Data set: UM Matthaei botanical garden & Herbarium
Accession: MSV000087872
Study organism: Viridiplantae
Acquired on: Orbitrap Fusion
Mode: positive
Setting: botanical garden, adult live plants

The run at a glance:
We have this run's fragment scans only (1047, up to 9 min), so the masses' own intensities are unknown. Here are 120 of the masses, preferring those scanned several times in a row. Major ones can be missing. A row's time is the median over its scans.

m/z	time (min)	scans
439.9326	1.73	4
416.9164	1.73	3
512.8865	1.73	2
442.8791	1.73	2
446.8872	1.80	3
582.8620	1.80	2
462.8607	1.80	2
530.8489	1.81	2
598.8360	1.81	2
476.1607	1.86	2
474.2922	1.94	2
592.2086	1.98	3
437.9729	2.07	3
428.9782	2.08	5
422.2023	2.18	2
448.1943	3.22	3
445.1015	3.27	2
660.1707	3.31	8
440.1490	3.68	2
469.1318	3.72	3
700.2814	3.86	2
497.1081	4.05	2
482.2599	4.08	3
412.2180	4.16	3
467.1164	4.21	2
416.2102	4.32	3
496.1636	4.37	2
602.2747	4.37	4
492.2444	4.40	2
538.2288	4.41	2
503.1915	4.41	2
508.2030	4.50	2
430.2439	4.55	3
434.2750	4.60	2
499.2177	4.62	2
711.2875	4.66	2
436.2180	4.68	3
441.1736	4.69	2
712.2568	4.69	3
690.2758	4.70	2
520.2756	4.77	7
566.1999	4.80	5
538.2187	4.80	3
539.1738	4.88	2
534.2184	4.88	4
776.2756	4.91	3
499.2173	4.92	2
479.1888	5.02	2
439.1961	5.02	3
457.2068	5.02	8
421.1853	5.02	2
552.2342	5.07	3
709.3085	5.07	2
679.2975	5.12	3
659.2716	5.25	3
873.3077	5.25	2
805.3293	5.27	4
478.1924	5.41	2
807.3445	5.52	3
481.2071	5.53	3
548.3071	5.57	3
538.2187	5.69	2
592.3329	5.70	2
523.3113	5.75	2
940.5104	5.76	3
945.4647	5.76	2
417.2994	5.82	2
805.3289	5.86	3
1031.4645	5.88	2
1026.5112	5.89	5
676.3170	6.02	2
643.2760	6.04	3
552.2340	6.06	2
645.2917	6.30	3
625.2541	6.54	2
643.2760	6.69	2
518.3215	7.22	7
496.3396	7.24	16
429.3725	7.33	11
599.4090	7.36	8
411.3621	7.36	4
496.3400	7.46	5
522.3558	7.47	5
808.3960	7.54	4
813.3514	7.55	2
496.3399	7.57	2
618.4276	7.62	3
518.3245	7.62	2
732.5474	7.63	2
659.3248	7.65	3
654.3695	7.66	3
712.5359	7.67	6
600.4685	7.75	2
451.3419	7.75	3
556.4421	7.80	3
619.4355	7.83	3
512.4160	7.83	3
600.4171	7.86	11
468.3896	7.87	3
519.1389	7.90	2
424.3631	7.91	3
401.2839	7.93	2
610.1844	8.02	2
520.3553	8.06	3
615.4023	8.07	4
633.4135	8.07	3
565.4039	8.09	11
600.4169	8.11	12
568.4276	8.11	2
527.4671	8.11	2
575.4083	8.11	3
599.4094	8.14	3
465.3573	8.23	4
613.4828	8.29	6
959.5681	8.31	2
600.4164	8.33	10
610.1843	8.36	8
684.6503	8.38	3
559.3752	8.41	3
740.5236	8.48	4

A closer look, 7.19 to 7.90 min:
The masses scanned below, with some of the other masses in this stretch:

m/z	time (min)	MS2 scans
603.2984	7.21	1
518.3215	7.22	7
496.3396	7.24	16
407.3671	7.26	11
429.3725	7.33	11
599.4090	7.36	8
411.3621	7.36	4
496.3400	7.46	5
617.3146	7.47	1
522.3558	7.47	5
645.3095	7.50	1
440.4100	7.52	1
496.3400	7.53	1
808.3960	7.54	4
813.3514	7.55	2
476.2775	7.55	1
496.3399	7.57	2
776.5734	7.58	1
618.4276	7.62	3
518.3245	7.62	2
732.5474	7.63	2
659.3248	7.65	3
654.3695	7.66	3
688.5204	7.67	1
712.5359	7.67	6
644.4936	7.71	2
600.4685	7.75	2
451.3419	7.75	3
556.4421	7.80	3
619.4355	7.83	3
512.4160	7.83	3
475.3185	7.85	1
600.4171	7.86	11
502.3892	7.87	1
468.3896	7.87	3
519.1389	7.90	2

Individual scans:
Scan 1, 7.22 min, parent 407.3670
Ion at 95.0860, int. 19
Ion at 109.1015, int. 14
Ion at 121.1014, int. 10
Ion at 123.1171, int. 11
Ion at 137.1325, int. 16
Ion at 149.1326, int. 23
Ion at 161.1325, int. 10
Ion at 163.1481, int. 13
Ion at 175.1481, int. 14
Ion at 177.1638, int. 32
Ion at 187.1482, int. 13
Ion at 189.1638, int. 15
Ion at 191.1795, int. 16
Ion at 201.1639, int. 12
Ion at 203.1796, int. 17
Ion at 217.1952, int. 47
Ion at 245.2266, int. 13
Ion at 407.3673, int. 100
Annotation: Composition C30H47+; not identified further.
Peak formulas, by exact mass: 95.0860: C7H11+; 109.1015: C8H13+; 121.1014: C9H13+; 123.1171: C9H15+; 137.1325: C10H17+; 149.1326: C11H17+; 161.1325: C12H17+; 163.1481: C12H19+; 175.1481: C13H19+; 177.1638: C13H21+; 187.1482: C14H19+; 189.1638: C14H21+; 191.1795: C14H23+; 201.1639: C15H21+; 203.1796: C15H23+; 217.1952: C16H25+ (loss of C14H22); 245.2266: C18H29+ (loss of C12H18); 407.3673: precursor
Possible structures for C30H50O2 [M+H-2H2O]+ (probability): Betulin, C=C(C)C1CCC2(CO)CCC3(C)C(CCC4C5(C)CCC(O)C(C)(C)C5CCC43C)C12, p=13%; other, p=87%

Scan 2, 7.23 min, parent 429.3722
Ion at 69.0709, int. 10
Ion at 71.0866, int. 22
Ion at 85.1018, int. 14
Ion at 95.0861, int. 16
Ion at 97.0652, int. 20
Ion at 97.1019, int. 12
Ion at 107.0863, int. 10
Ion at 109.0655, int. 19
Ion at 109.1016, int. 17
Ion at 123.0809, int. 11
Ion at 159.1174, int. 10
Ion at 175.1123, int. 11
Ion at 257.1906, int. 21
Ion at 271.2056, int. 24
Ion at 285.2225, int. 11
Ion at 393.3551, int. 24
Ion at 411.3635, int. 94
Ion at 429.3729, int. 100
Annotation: Composition C29H49O2+; not identified further.
Peak formulas, by exact mass: 69.0709: C5H9+; 71.0866: C5H11+; 85.1018: C6H13+; 95.0861: C7H11+; 97.0652: C6H9O+; 97.1019: C7H13+; 107.0863: C8H11+; 109.0655: C7H9O+; 109.1016: C8H13+; 123.0809: C8H11O+; 159.1174: C12H15+; 175.1123: C12H15O+; 257.1906: C18H25O+ (loss of C11H24O); 271.2056: C19H27O+ (loss of C10H22O); 285.2225: C20H29O+ (loss of C9H20O); 411.3635: C29H47O+ (loss of H2O); 429.3729: precursor

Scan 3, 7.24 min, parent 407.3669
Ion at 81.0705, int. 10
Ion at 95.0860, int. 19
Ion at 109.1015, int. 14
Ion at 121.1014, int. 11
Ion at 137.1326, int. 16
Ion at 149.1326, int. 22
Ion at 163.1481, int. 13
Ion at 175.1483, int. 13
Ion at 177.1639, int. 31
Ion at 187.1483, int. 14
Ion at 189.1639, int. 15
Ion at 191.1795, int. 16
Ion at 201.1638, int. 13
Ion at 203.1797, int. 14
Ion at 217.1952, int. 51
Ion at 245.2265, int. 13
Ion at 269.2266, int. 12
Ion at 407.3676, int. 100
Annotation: Composition C30H47+; not identified further.
Peak formulas, by exact mass: 81.0705: C6H9+; 95.0860: C7H11+; 109.1015: C8H13+; 121.1014: C9H13+; 137.1326: C10H17+; 149.1326: C11H17+; 163.1481: C12H19+; 175.1483: C13H19+; 177.1639: C13H21+; 187.1483: C14H19+; 189.1639: C14H21+; 191.1795: C14H23+; 201.1638: C15H21+; 203.1797: C15H23+; 217.1952: C16H25+ (loss of C14H22); 245.2265: C18H29+ (loss of C12H18); 269.2266: C20H29+ (loss of C10H18); 407.3676: precursor
Possible structures for C30H50O2 [M+H-2H2O]+ (probability): Betulin, C=C(C)C1CCC2(CO)CCC3(C)C(CCC4C5(C)CCC(O)C(C)(C)C5CCC43C)C12, p=13%; other, p=87%

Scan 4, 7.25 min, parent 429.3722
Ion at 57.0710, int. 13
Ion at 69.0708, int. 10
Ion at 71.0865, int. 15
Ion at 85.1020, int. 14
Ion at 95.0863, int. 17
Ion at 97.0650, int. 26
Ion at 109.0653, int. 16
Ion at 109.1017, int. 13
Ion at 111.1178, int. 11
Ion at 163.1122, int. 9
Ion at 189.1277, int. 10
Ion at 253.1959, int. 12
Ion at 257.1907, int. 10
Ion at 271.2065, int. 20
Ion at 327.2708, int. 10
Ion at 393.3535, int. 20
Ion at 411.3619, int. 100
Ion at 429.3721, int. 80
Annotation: C29H49O2+; most likely C29H48O2 as [M+H]+. No structure assigned. Likely class: Steroids and steroid derivatives.
Peak formulas, by exact mass: 69.0708: C5H9+; 71.0865: C5H11+; 85.1020: C6H13+; 95.0863: C7H11+; 97.0650: C6H9O+; 109.0653: C7H9O+; 109.1017: C8H13+; 111.1178: C8H15+; 163.1122: C11H15O+; 189.1277: C13H17O+; 257.1907: C18H25O+ (loss of C11H24O); 271.2065: C19H27O+ (loss of C10H22O); 393.3535: C29H45+ (loss of 2 H2O); 411.3619: C29H47O+ (loss of H2O); 429.3721: precursor
Possible structures for C29H48O2 [M+H]+ (probability): 6alpha-hydroxystigmast-4-en-3-one, CCC(CCC(C)C1CCC2C3CC(O)C4=CC(=O)CCC4(C)C3CCC12C)C(C)C, p=18%; CC(C)C(C)CCCC(C)C1C(O)CC2C3CC=C4CC(=O)CCC4(C)C3CCC21C, p=5%; other, p=77%

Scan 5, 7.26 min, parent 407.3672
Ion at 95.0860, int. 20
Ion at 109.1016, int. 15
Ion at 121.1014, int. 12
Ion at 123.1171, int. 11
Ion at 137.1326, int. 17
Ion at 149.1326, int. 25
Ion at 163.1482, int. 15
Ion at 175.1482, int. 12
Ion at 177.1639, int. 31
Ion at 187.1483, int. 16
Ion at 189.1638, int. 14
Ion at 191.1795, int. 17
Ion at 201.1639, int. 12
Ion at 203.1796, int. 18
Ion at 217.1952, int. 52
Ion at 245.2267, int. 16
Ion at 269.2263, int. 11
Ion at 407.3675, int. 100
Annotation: Composition C30H47+; not identified further.
Peak formulas, by exact mass: 95.0860: C7H11+; 109.1016: C8H13+; 121.1014: C9H13+; 123.1171: C9H15+; 137.1326: C10H17+; 149.1326: C11H17+; 163.1482: C12H19+; 175.1482: C13H19+; 177.1639: C13H21+; 187.1483: C14H19+; 189.1638: C14H21+; 191.1795: C14H23+; 201.1639: C15H21+; 203.1796: C15H23+; 217.1952: C16H25+ (loss of C14H22); 245.2267: C18H29+ (loss of C12H18); 269.2263: C20H29+ (loss of C10H18); 407.3675: precursor
Possible structures for C30H50O2 [M+H-2H2O]+ (probability): Betulin, C=C(C)C1CCC2(CO)CCC3(C)C(CCC4C5(C)CCC(O)C(C)(C)C5CCC43C)C12, p=13%; other, p=87%

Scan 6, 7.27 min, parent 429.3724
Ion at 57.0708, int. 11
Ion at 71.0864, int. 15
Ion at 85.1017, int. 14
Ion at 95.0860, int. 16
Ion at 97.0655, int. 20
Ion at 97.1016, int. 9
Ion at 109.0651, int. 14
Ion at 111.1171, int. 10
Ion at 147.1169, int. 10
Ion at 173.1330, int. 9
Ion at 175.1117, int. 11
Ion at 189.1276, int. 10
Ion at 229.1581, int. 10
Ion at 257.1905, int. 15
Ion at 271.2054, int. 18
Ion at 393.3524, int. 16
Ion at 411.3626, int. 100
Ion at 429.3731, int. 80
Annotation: C29H49O2+; most likely C29H48O2 as [M+H]+. No structure assigned.
Peak formulas, by exact mass: 57.0708: C4H9+; 71.0864: C5H11+; 85.1017: C6H13+; 95.0860: C7H11+; 97.0655: C6H9O+; 97.1016: C7H13+; 109.0651: C7H9O+; 111.1171: C8H15+; 147.1169: C11H15+; 173.1330: C13H17+; 175.1117: C12H15O+; 189.1276: C13H17O+; 229.1581: C16H21O+; 257.1905: C18H25O+ (loss of C11H24O); 271.2054: C19H27O+ (loss of C10H22O); 393.3524: C29H45+ (loss of 2 H2O); 411.3626: C29H47O+ (loss of H2O); 429.3731: precursor

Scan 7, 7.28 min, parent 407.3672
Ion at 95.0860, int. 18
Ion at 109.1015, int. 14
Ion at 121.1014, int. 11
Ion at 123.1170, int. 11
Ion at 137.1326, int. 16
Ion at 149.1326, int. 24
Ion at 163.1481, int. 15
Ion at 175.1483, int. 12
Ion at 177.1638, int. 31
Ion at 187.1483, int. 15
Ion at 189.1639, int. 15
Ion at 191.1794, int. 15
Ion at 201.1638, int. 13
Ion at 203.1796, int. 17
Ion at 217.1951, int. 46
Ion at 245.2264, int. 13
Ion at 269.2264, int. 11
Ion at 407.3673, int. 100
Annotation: Composition C30H47+; not identified further.
Peak formulas, by exact mass: 95.0860: C7H11+; 109.1015: C8H13+; 121.1014: C9H13+; 123.1170: C9H15+; 137.1326: C10H17+; 149.1326: C11H17+; 163.1481: C12H19+; 175.1483: C13H19+; 177.1638: C13H21+; 187.1483: C14H19+; 189.1639: C14H21+; 191.1794: C14H23+; 201.1638: C15H21+; 203.1796: C15H23+; 217.1951: C16H25+ (loss of C14H22); 245.2264: C18H29+ (loss of C12H18); 269.2264: C20H29+ (loss of C10H18); 407.3673: precursor
Possible structures for C30H50O2 [M+H-2H2O]+ (probability): Betulin, C=C(C)C1CCC2(CO)CCC3(C)C(CCC4C5(C)CCC(O)C(C)(C)C5CCC43C)C12, p=13%; other, p=87%

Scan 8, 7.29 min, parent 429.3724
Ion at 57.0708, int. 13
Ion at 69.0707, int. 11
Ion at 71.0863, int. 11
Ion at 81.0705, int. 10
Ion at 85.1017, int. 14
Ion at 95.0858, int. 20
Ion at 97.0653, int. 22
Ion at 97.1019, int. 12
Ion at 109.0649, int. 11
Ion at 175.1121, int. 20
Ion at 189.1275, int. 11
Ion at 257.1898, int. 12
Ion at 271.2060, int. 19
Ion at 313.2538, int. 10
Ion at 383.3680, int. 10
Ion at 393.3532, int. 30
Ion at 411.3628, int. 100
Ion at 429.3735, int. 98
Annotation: C29H49O2+; most likely C29H48O2 as [M+H]+. No structure assigned. Likely class: Steroids and steroid derivatives.
Peak formulas, by exact mass: 57.0708: C4H9+; 69.0707: C5H9+; 71.0863: C5H11+; 81.0705: C6H9+; 85.1017: C6H13+; 95.0858: C7H11+; 97.0653: C6H9O+; 97.1019: C7H13+; 109.0649: C7H9O+; 175.1121: C12H15O+; 189.1275: C13H17O+; 257.1898: C18H25O+ (loss of C11H24O); 271.2060: C19H27O+ (loss of C10H22O); 313.2538: C22H33O+ (loss of C7H16O); 383.3680: C28H47+ (loss of CH2O2); 393.3532: C29H45+ (loss of 2 H2O); 411.3628: C29H47O+ (loss of H2O); 429.3735: precursor
Possible structures for C29H48O2 [M+H]+ (probability): 6alpha-hydroxystigmast-4-en-3-one, CCC(CCC(C)C1CCC2C3CC(O)C4=CC(=O)CCC4(C)C3CCC12C)C(C)C, p=48%; 1alpha-Hydroxyvitamin D5, C=C1C(=CC=C2CCCC3(C)C2CCC3C(C)CCC(CC)C(C)C)CC(O)CC1O, p=7%; CCC(CCC(C)C1CCC2C3CC(=O)C4(O)CC=CCC4(C)C3CCC12C)C(C)C, p=4%; CCC(CCC(C)C1CCC2C3CCC45OC4C(=O)CCC5(C)C3CCC12C)C(C)C, p=4%; other, p=37%

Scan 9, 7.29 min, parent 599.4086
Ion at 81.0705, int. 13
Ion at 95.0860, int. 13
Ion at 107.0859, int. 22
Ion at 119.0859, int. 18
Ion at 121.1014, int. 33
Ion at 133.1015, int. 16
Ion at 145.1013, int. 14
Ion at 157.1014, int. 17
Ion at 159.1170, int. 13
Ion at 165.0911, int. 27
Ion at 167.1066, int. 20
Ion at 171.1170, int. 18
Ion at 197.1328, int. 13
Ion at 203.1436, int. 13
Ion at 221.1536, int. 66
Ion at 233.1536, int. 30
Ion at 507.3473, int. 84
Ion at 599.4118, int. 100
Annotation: Composition C40H55O4+; not identified further.
Peak formulas, by exact mass: 81.0705: C6H9+; 95.0860: C7H11+; 107.0859: C8H11+; 119.0859: C9H11+; 121.1014: C9H13+; 133.1015: C10H13+; 145.1013: C11H13+; 157.1014: C12H13+; 159.1170: C12H15+; 165.0911: C10H13O2+; 167.1066: C10H15O2+; 171.1170: C13H15+; 197.1328: C15H17+; 203.1436: C14H19O+; 221.1536: C14H21O2+; 233.1536: C15H21O2+; 507.3473: C33H47O4+ (loss of C7H8); 599.4118: precursor

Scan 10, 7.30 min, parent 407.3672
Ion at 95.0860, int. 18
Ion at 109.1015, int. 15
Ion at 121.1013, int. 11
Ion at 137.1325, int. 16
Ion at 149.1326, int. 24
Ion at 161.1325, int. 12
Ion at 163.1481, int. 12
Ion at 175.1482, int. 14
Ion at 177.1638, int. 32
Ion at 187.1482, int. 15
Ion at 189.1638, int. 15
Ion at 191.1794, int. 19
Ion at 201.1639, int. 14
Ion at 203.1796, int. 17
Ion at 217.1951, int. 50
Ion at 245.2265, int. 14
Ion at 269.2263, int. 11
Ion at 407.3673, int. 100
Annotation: Composition C30H47+; not identified further.
Peak formulas, by exact mass: 95.0860: C7H11+; 109.1015: C8H13+; 121.1013: C9H13+; 137.1325: C10H17+; 149.1326: C11H17+; 161.1325: C12H17+; 163.1481: C12H19+; 175.1482: C13H19+; 177.1638: C13H21+; 187.1482: C14H19+; 189.1638: C14H21+; 191.1794: C14H23+; 201.1639: C15H21+; 203.1796: C15H23+; 217.1951: C16H25+ (loss of C14H22); 245.2265: C18H29+ (loss of C12H18); 269.2263: C20H29+ (loss of C10H18); 407.3673: precursor
Possible structures for C30H50O2 [M+H-2H2O]+ (probability): Betulin, C=C(C)C1CCC2(CO)CCC3(C)C(CCC4C5(C)CCC(O)C(C)(C)C5CCC43C)C12, p=13%; other, p=87%

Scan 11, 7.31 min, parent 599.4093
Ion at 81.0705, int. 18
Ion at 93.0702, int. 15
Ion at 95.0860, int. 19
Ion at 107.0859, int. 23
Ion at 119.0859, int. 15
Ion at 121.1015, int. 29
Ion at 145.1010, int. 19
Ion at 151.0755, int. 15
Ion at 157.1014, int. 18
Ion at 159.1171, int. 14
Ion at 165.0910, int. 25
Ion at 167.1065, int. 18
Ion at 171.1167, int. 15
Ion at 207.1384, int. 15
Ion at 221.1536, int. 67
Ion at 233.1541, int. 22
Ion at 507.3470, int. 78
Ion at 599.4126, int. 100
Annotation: Composition C40H55O4+; not identified further. Likely class: Prenol lipids.
Peak formulas, by exact mass: 81.0705: C6H9+; 93.0702: C7H9+; 95.0860: C7H11+; 107.0859: C8H11+; 119.0859: C9H11+; 121.1015: C9H13+; 145.1010: C11H13+; 151.0755: C9H11O2+; 157.1014: C12H13+; 159.1171: C12H15+; 165.0910: C10H13O2+; 167.1065: C10H15O2+; 171.1167: C13H15+; 207.1384: C13H19O2+; 221.1536: C14H21O2+; 233.1541: C15H21O2+; 507.3470: C33H47O4+ (loss of C7H8); 599.4126: precursor

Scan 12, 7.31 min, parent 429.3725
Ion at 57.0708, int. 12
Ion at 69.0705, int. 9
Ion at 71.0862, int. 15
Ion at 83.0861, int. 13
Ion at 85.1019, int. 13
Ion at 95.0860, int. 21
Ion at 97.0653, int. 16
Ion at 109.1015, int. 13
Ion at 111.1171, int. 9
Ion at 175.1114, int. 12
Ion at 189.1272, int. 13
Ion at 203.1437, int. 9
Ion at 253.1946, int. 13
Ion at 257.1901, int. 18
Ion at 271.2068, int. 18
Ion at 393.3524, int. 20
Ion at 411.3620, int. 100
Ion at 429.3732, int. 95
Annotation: Composition C29H49O2+; not identified further.
Peak formulas, by exact mass: 57.0708: C4H9+; 69.0705: C5H9+; 71.0862: C5H11+; 83.0861: C6H11+; 85.1019: C6H13+; 95.0860: C7H11+; 97.0653: C6H9O+; 109.1015: C8H13+; 111.1171: C8H15+; 175.1114: C12H15O+; 189.1272: C13H17O+; 203.1437: C14H19O+; 257.1901: C18H25O+ (loss of C11H24O); 271.2068: C19H27O+ (loss of C10H22O); 393.3524: C29H45+ (loss of 2 H2O); 411.3620: C29H47O+ (loss of H2O); 429.3732: precursor
Possible structures for C29H48O2 [M+H]+ (probability): 6alpha-hydroxystigmast-4-en-3-one, CCC(CCC(C)C1CCC2C3CC(O)C4=CC(=O)CCC4(C)C3CCC12C)C(C)C, p=7%; CCC(CCC(C)C1CCC2C3C(=O)C=C4CC(O)CCC4(C)C3CCC12C)C(C)C, p=7%; other, p=86%

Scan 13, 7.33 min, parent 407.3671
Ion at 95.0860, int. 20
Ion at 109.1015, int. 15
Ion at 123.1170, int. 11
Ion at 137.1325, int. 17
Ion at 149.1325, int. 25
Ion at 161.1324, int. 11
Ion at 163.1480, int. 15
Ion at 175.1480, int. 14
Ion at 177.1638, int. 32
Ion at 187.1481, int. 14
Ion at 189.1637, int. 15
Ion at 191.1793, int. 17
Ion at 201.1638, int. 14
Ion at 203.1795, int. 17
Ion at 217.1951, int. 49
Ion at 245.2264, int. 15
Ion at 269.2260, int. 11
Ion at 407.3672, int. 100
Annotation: Composition C30H47+; not identified further.
Peak formulas, by exact mass: 95.0860: C7H11+; 109.1015: C8H13+; 123.1170: C9H15+; 137.1325: C10H17+; 149.1325: C11H17+; 161.1324: C12H17+; 163.1480: C12H19+; 175.1480: C13H19+; 177.1638: C13H21+; 187.1481: C14H19+; 189.1637: C14H21+; 191.1793: C14H23+; 201.1638: C15H21+; 203.1795: C15H23+; 217.1951: C16H25+ (loss of C14H22); 245.2264: C18H29+ (loss of C12H18); 269.2260: C20H29+ (loss of C10H18); 407.3672: precursor
Possible structures for C30H50O2 [M+H-2H2O]+ (probability): Betulin, C=C(C)C1CCC2(CO)CCC3(C)C(CCC4C5(C)CCC(O)C(C)(C)C5CCC43C)C12, p=13%; other, p=87%

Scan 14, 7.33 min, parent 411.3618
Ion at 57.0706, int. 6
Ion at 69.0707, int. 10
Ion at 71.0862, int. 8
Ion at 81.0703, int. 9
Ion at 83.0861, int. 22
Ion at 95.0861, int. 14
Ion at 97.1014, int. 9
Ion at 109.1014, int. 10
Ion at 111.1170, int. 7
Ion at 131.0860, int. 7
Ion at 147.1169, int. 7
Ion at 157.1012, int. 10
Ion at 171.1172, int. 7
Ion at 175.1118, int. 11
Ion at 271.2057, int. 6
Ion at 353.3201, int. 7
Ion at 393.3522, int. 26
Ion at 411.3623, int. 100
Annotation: Elutes with scan 4, and together they fit one molecule, C29H48O2, as [M+H]+ there and [M+H-H2O]+ here. So this ion is probably C29H47O+.
Peak formulas, by exact mass: 57.0706: C4H9+; 69.0707: C5H9+; 71.0862: C5H11+; 81.0703: C6H9+; 83.0861: C6H11+; 95.0861: C7H11+; 97.1014: C7H13+; 109.1014: C8H13+; 111.1170: C8H15+; 131.0860: C10H11+; 147.1169: C11H15+; 157.1012: C12H13+; 171.1172: C13H15+; 175.1118: C12H15O+; 271.2057: C19H27O+ (loss of C10H20); 353.3201: C26H41+ (loss of C3H6O); 393.3522: C29H45+ (loss of H2O); 411.3623: precursor

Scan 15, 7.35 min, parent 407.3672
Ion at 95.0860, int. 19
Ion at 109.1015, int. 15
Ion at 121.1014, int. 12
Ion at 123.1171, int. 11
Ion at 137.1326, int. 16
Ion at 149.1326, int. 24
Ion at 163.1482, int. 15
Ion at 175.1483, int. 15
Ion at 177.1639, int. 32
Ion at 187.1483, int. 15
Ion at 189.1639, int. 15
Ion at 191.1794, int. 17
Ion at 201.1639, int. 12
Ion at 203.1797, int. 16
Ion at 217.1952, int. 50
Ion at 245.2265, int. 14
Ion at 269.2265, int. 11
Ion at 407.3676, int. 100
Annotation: Composition C30H47+; not identified further.
Peak formulas, by exact mass: 95.0860: C7H11+; 109.1015: C8H13+; 121.1014: C9H13+; 123.1171: C9H15+; 137.1326: C10H17+; 149.1326: C11H17+; 163.1482: C12H19+; 175.1483: C13H19+; 177.1639: C13H21+; 187.1483: C14H19+; 189.1639: C14H21+; 191.1794: C14H23+; 201.1639: C15H21+; 203.1797: C15H23+; 217.1952: C16H25+ (loss of C14H22); 245.2265: C18H29+ (loss of C12H18); 269.2265: C20H29+ (loss of C10H18); 407.3676: precursor
Possible structures for C30H50O2 [M+H-2H2O]+ (probability): Betulin, C=C(C)C1CCC2(CO)CCC3(C)C(CCC4C5(C)CCC(O)C(C)(C)C5CCC43C)C12, p=13%; other, p=87%

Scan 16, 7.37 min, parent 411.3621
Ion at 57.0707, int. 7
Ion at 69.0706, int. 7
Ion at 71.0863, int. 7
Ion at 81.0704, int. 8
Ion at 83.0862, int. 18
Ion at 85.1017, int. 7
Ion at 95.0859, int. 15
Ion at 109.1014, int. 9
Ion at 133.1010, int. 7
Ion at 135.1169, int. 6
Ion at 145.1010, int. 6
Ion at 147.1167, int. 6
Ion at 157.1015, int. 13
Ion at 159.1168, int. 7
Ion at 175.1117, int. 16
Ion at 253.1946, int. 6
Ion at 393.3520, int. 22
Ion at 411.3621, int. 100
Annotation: Comes out with scan 4, and the two masses fit one molecule, C29H48O2, as [M+H]+ there and [M+H-H2O]+ here. That would make the ion C29H47O+.
Peak formulas, by exact mass: 57.0707: C4H9+; 69.0706: C5H9+; 71.0863: C5H11+; 81.0704: C6H9+; 83.0862: C6H11+; 85.1017: C6H13+; 95.0859: C7H11+; 109.1014: C8H13+; 133.1010: C10H13+; 135.1169: C10H15+; 145.1010: C11H13+; 147.1167: C11H15+; 157.1015: C12H13+; 159.1168: C12H15+; 175.1117: C12H15O+; 253.1946: C19H25+ (loss of C10H22O); 393.3520: C29H45+ (loss of H2O); 411.3621: precursor

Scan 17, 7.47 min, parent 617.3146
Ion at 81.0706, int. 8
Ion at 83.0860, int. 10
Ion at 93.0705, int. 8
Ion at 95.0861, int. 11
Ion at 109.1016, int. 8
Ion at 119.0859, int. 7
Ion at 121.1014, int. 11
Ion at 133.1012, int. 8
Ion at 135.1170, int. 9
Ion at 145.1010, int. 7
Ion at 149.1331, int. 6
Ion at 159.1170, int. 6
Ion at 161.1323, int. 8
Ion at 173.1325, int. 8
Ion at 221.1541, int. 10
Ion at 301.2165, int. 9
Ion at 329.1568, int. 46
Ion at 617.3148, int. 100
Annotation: Tentative composition C28H50NaO13+. Another ion of the same compound would help confirm this.
Peak formulas, by exact mass: 81.0706: C6H9+; 83.0860: C6H11+; 93.0705: C7H9+; 95.0861: C7H11+; 109.1016: C8H13+; 119.0859: C9H11+; 121.1014: C9H13+; 133.1012: C10H13+; 135.1170: C10H15+; 145.1010: C11H13+; 149.1331: C11H17+; 159.1170: C12H15+; 161.1323: C12H17+; 173.1325: C13H17+; 221.1541: C14H21O2+; 301.2165: C20H29O2+; 329.1568: C14H26NaO7+; 617.3148: precursor

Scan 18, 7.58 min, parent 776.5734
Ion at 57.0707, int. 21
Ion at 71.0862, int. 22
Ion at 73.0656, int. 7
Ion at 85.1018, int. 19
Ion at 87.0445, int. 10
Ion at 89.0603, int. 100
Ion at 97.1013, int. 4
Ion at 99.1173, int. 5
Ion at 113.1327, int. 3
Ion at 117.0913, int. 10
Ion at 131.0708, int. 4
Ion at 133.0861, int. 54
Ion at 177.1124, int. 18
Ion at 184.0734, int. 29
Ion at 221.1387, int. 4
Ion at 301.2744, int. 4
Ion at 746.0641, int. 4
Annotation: C38H82NO14+; most likely C38H78O14 as [M+NH4]+. No structure assigned.
Peak formulas, by exact mass: 57.0707: C4H9+; 71.0862: C5H11+; 73.0656: C4H9O+; 85.1018: C6H13+; 87.0445: C4H7O2+; 89.0603: C4H9O2+; 99.1173: C7H15+; 117.0913: C6H13O2+; 133.0861: C6H13O3+; 177.1124: C8H17O4+; 221.1387: C10H21O5+
Possible structures for C38H78O14 [M+NH4]+ (probability): CCCCCCCCCCCCOCCOCCOCCOCCOCCOCCOCCOCCOCCOCCOCCOCCOCCO, p=47%; other, p=53%

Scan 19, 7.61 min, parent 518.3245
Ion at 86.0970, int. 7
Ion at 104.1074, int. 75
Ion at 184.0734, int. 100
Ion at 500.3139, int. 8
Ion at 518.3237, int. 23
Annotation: Composition C24H50NNaO7P+; not identified further. Another ion of the same compound would help confirm this.
Peak formulas, by exact mass: 86.0970: C5H12N+; 104.1074: C5H14NO+; 500.3139: C24H48NNaO6P+ (loss of H2O); 518.3237: precursor

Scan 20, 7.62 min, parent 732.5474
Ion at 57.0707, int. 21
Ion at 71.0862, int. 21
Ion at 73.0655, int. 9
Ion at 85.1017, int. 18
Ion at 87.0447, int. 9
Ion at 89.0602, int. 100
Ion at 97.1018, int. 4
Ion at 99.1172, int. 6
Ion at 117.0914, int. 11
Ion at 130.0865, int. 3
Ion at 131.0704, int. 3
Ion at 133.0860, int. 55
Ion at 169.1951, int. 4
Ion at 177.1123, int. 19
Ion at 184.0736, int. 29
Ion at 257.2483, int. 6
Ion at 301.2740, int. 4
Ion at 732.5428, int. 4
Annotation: C36H78NO13+; most likely C36H74O13 as [M+NH4]+. No structure assigned.
Peak formulas, by exact mass: 57.0707: C4H9+; 71.0862: C5H11+; 73.0655: C4H9O+; 85.1017: C6H13+; 87.0447: C4H7O2+; 89.0602: C4H9O2+; 99.1172: C7H15+; 117.0914: C6H13O2+; 133.0860: C6H13O3+; 177.1123: C8H17O4+; 257.2483: C16H33O2+; 732.5428: precursor
Possible structures for C36H74O13 [M+NH4]+ (probability): CCCCCCCCCCCCOCCOCCOCCOCCOCCOCCOCCOCCOCCOCCOCCOCCO, p=46%; other, p=54%

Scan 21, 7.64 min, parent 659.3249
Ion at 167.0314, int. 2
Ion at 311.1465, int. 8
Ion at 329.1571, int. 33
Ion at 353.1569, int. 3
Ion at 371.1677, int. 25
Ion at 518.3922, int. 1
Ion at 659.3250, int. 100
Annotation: C30H52NaO14+; most likely C30H52O14 as [M+Na]+. No structure assigned.
Peak formulas, by exact mass: 167.0314: C6H8NaO4+; 311.1465: C14H24NaO6+; 329.1571: C14H26NaO7+; 353.1569: C16H26NaO7+; 371.1677: C16H28NaO8+; 659.3250: precursor

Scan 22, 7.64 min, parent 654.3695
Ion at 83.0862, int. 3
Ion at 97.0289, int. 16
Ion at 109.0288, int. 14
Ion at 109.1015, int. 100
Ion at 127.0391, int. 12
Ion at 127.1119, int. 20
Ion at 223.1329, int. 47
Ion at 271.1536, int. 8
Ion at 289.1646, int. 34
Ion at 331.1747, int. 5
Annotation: Appears at about the same time as scan 21, and together they fit one molecule, C30H52O14, as [M+Na]+ there and [M+NH4]+ here. Tentatively CCC(C)CCCC(=O)OC1C(OC2(CO)OC(COC(C)=O)C(O)C2O)OC(CO)C(O)C1OC(=O)CCCC(C)CC or a related isomer (C30H52O14, [M+NH4]+).
Peak formulas, by exact mass: 97.0289: C5H5O2+; 109.0288: C6H5O2+; 109.1015: C8H13+; 127.0391: C6H7O3+; 127.1119: C8H15O+; 223.1329: C13H19O3+; 271.1536: C14H23O5+; 289.1646: C14H25O6+; 331.1747: C16H27O7+
Possible structures for C30H52O14 [M+NH4]+ (probability): CCC(C)CCCC(=O)OC1C(OC2(CO)OC(COC(C)=O)C(O)C2O)OC(CO)C(O)C1OC(=O)CCCC(C)CC, p=13%; other, p=87%

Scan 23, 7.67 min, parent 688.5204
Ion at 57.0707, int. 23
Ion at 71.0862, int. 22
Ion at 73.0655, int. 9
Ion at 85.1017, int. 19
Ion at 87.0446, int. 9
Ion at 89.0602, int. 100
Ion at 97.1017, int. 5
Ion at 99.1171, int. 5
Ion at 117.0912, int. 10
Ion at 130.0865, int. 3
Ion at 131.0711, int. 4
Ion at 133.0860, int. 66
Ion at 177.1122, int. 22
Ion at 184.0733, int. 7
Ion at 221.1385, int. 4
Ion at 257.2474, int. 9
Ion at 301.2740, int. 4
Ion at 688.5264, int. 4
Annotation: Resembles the [M+NH4]+ spectrum of Polidocanol (CCCCCCCCCCCCOCCOCCOCCOCCOCCOCCOCCOCCOCCO, m/z 600.4681); the precursor differs by +C4H8O2. So [M+NH4]+ of C34H70O12.
Peak formulas, by exact mass: 57.0707: C4H9+; 71.0862: C5H11+; 73.0655: C4H9O+; 85.1017: C6H13+; 87.0446: C4H7O2+; 89.0602: C4H9O2+; 97.1017: C7H13+; 99.1171: C7H15+; 117.0912: C6H13O2+; 131.0711: C6H11O3+; 133.0860: C6H13O3+; 177.1122: C8H17O4+; 221.1385: C10H21O5+; 257.2474: C16H33O2+; 301.2740: C18H37O3+; 688.5264: precursor

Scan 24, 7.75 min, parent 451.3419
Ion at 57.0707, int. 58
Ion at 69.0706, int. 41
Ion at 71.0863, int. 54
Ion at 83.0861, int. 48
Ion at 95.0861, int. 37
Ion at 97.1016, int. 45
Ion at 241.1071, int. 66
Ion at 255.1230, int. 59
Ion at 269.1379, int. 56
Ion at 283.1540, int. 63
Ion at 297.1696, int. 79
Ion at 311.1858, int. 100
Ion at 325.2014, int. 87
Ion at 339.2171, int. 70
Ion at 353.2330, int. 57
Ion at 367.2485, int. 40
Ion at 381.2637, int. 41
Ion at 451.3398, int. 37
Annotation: Tentative composition C27H47O5+.
Peak formulas, by exact mass: 57.0707: C4H9+; 69.0706: C5H9+; 71.0863: C5H11+; 83.0861: C6H11+; 95.0861: C7H11+; 97.1016: C7H13+; 241.1071: C12H17O5+; 255.1230: C13H19O5+ (loss of C14H28); 269.1379: C14H21O5+ (loss of C13H26); 283.1540: C15H23O5+ (loss of C12H24); 297.1696: C16H25O5+ (loss of C11H22); 311.1858: C17H27O5+ (loss of C10H20); 325.2014: C18H29O5+ (loss of C9H18); 339.2171: C19H31O5+ (loss of C8H16); 353.2330: C20H33O5+ (loss of C7H14); 367.2485: C21H35O5+ (loss of C6H12); 381.2637: C22H37O5+ (loss of C5H10); 451.3398: precursor

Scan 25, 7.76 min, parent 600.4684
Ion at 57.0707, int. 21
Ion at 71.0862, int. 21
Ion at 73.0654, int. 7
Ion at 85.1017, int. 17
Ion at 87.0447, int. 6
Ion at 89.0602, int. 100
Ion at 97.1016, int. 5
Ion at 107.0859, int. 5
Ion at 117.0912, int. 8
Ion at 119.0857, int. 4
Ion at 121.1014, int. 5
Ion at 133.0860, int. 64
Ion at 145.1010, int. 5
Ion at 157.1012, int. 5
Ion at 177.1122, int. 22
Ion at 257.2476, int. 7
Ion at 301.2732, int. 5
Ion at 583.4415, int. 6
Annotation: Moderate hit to Polidocanol, CCCCCCCCCCCCOCCOCCOCCOCCOCCOCCOCCOCCOCCO; C30H62O10 as [M+NH4]+. The formula is firmer than the structure. Branching and double-bond position are not determined by this spectrum.
Peak formulas, by exact mass: 57.0707: C4H9+; 71.0862: C5H11+; 73.0654: C4H9O+; 85.1017: C6H13+; 87.0447: C4H7O2+; 89.0602: C4H9O2+; 97.1016: C7H13+; 117.0912: C6H13O2+; 133.0860: C6H13O3+; 177.1122: C8H17O4+; 257.2476: C16H33O2+; 301.2732: C18H37O3+; 583.4415: C30H63O10+ (loss of NH3)

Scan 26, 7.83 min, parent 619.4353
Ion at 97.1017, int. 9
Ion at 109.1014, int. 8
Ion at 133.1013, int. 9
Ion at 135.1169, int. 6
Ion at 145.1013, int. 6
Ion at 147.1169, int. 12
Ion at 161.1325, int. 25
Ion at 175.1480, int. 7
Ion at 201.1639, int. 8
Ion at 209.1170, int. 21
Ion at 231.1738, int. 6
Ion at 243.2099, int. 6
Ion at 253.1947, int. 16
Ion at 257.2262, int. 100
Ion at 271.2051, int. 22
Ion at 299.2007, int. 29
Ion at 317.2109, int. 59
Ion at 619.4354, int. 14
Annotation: Tentative composition C40H59O5+.
Peak formulas, by exact mass: 97.1017: C7H13+; 109.1014: C8H13+; 133.1013: C10H13+; 135.1169: C10H15+; 145.1013: C11H13+; 147.1169: C11H15+; 161.1325: C12H17+; 175.1480: C13H19+; 201.1639: C15H21+; 209.1170: C12H17O3+; 231.1738: C16H23O+; 253.1947: C19H25+; 257.2262: C19H29+; 271.2051: C19H27O+; 299.2007: C20H27O2+; 317.2109: C20H29O3+; 619.4354: precursor

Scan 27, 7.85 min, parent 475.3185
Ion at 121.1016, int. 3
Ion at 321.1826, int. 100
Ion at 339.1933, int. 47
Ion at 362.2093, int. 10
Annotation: Tentative composition C30H44NaO3+. Another ion of the same compound would help confirm this.
Peak formulas, by exact mass: 321.1826: C20H26NaO2+ (loss of C10H18O); 339.1933: C20H28NaO3+ (loss of C10H16)

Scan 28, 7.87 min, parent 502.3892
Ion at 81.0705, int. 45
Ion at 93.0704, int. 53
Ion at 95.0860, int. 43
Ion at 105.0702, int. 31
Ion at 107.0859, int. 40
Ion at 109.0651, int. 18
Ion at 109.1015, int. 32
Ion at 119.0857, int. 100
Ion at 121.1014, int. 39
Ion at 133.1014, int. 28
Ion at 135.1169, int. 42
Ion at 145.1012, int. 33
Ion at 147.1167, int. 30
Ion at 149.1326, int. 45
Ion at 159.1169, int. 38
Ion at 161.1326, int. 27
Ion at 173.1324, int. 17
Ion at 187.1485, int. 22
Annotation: Composition C31H52NO4+; not identified further.
Peak formulas, by exact mass: 81.0705: C6H9+; 93.0704: C7H9+; 95.0860: C7H11+; 105.0702: C8H9+; 107.0859: C8H11+; 109.0651: C7H9O+; 109.1015: C8H13+; 119.0857: C9H11+; 121.1014: C9H13+; 133.1014: C10H13+; 135.1169: C10H15+; 145.1012: C11H13+; 147.1167: C11H15+; 149.1326: C11H17+; 159.1169: C12H15+; 161.1326: C12H17+; 173.1324: C13H17+; 187.1485: C14H19+

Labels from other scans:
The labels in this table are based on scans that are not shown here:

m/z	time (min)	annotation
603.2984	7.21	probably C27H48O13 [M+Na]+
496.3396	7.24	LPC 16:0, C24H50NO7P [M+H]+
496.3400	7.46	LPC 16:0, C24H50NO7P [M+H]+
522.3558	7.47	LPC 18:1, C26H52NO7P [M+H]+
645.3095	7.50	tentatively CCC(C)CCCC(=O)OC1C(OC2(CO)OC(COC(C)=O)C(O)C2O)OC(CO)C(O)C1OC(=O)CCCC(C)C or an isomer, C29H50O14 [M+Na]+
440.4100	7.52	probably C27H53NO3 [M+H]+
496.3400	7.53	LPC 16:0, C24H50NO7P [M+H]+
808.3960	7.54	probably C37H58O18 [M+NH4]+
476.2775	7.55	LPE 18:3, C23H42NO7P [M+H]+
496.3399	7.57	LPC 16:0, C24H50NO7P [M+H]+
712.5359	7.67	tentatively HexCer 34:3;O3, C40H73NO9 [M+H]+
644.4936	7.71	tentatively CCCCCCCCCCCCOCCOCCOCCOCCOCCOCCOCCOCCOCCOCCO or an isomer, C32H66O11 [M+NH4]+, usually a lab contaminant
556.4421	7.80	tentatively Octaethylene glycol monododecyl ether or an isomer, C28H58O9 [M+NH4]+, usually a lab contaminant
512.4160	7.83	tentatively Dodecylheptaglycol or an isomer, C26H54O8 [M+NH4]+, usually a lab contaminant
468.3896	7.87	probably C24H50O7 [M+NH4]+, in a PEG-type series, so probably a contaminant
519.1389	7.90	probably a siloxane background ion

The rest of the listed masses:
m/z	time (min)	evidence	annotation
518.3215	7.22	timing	probably [M+Na]+ of the molecule that gives 496.3396 (LPC 16:0)
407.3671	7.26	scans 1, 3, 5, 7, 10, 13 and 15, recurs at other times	C30H47+ (perhaps background, or a peak's tail)
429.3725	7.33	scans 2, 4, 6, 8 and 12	probably C29H48O2 [M+H]+
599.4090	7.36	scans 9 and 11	C40H55O4+
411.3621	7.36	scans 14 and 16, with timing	probably [M+H-H2O]+ of the molecule that gives 429.3725 (C29H48O2)
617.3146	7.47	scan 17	tentatively C28H50NaO13+
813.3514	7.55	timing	probably [M+Na]+ of the molecule that gives 808.3960 (C37H58O18)
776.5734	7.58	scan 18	probably C38H78O14 [M+NH4]+, in a PEG-type series, so probably a contaminant
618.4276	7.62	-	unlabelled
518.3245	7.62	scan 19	probably C24H50NNaO7P+
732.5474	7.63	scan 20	probably C36H74O13 [M+NH4]+, in a PEG-type series, so probably a contaminant
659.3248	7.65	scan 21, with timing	probably [M+Na]+ of the molecule that gives 654.3695 (C30H52O14)
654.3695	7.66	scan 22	tentatively CCC(C)CCCC(=O)OC1C(OC2(CO)OC(COC(C)=O)C(O)C2O)OC(CO)C(O)C1OC(=O)CCCC(C)CC or an isomer, C30H52O14 [M+NH4]+
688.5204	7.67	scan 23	probably C34H70O12 [M+NH4]+, in a PEG-type series, so probably a contaminant
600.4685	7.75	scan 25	tentatively Polidocanol or an isomer, C30H62O10 [M+NH4]+, usually a lab contaminant
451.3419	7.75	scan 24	tentatively C27H47O5+
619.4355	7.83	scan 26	tentatively C40H59O5+
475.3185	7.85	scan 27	tentatively C30H44NaO3+
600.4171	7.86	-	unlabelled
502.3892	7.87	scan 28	C31H52NO4+

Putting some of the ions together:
- At 7.24 min, 2 masses probably come from one molecule, LPC 16:0 (C24H50NO7P): 496.3396 [M+H]+ and 518.3215 [M+Na]+.
- At 7.33 min, 2 masses probably come from one molecule, C29H48O2: 429.3725 [M+H]+ and 411.3621 [M+H-H2O]+.
- At 7.54 min, 2 masses probably come from one molecule, C37H58O18: 808.3960 [M+NH4]+ and 813.3514 [M+Na]+.
- At 7.66 min, 2 masses probably come from one molecule, tentatively CCC(C)CCCC(=O)OC1C(OC2(CO)OC(COC(C)=O)C(O)C2O)OC(CO)C(O)C1OC(=O)CCCC(C)CC or an isomer (C30H52O14): 654.3695 [M+NH4]+ and 659.3248 [M+Na]+.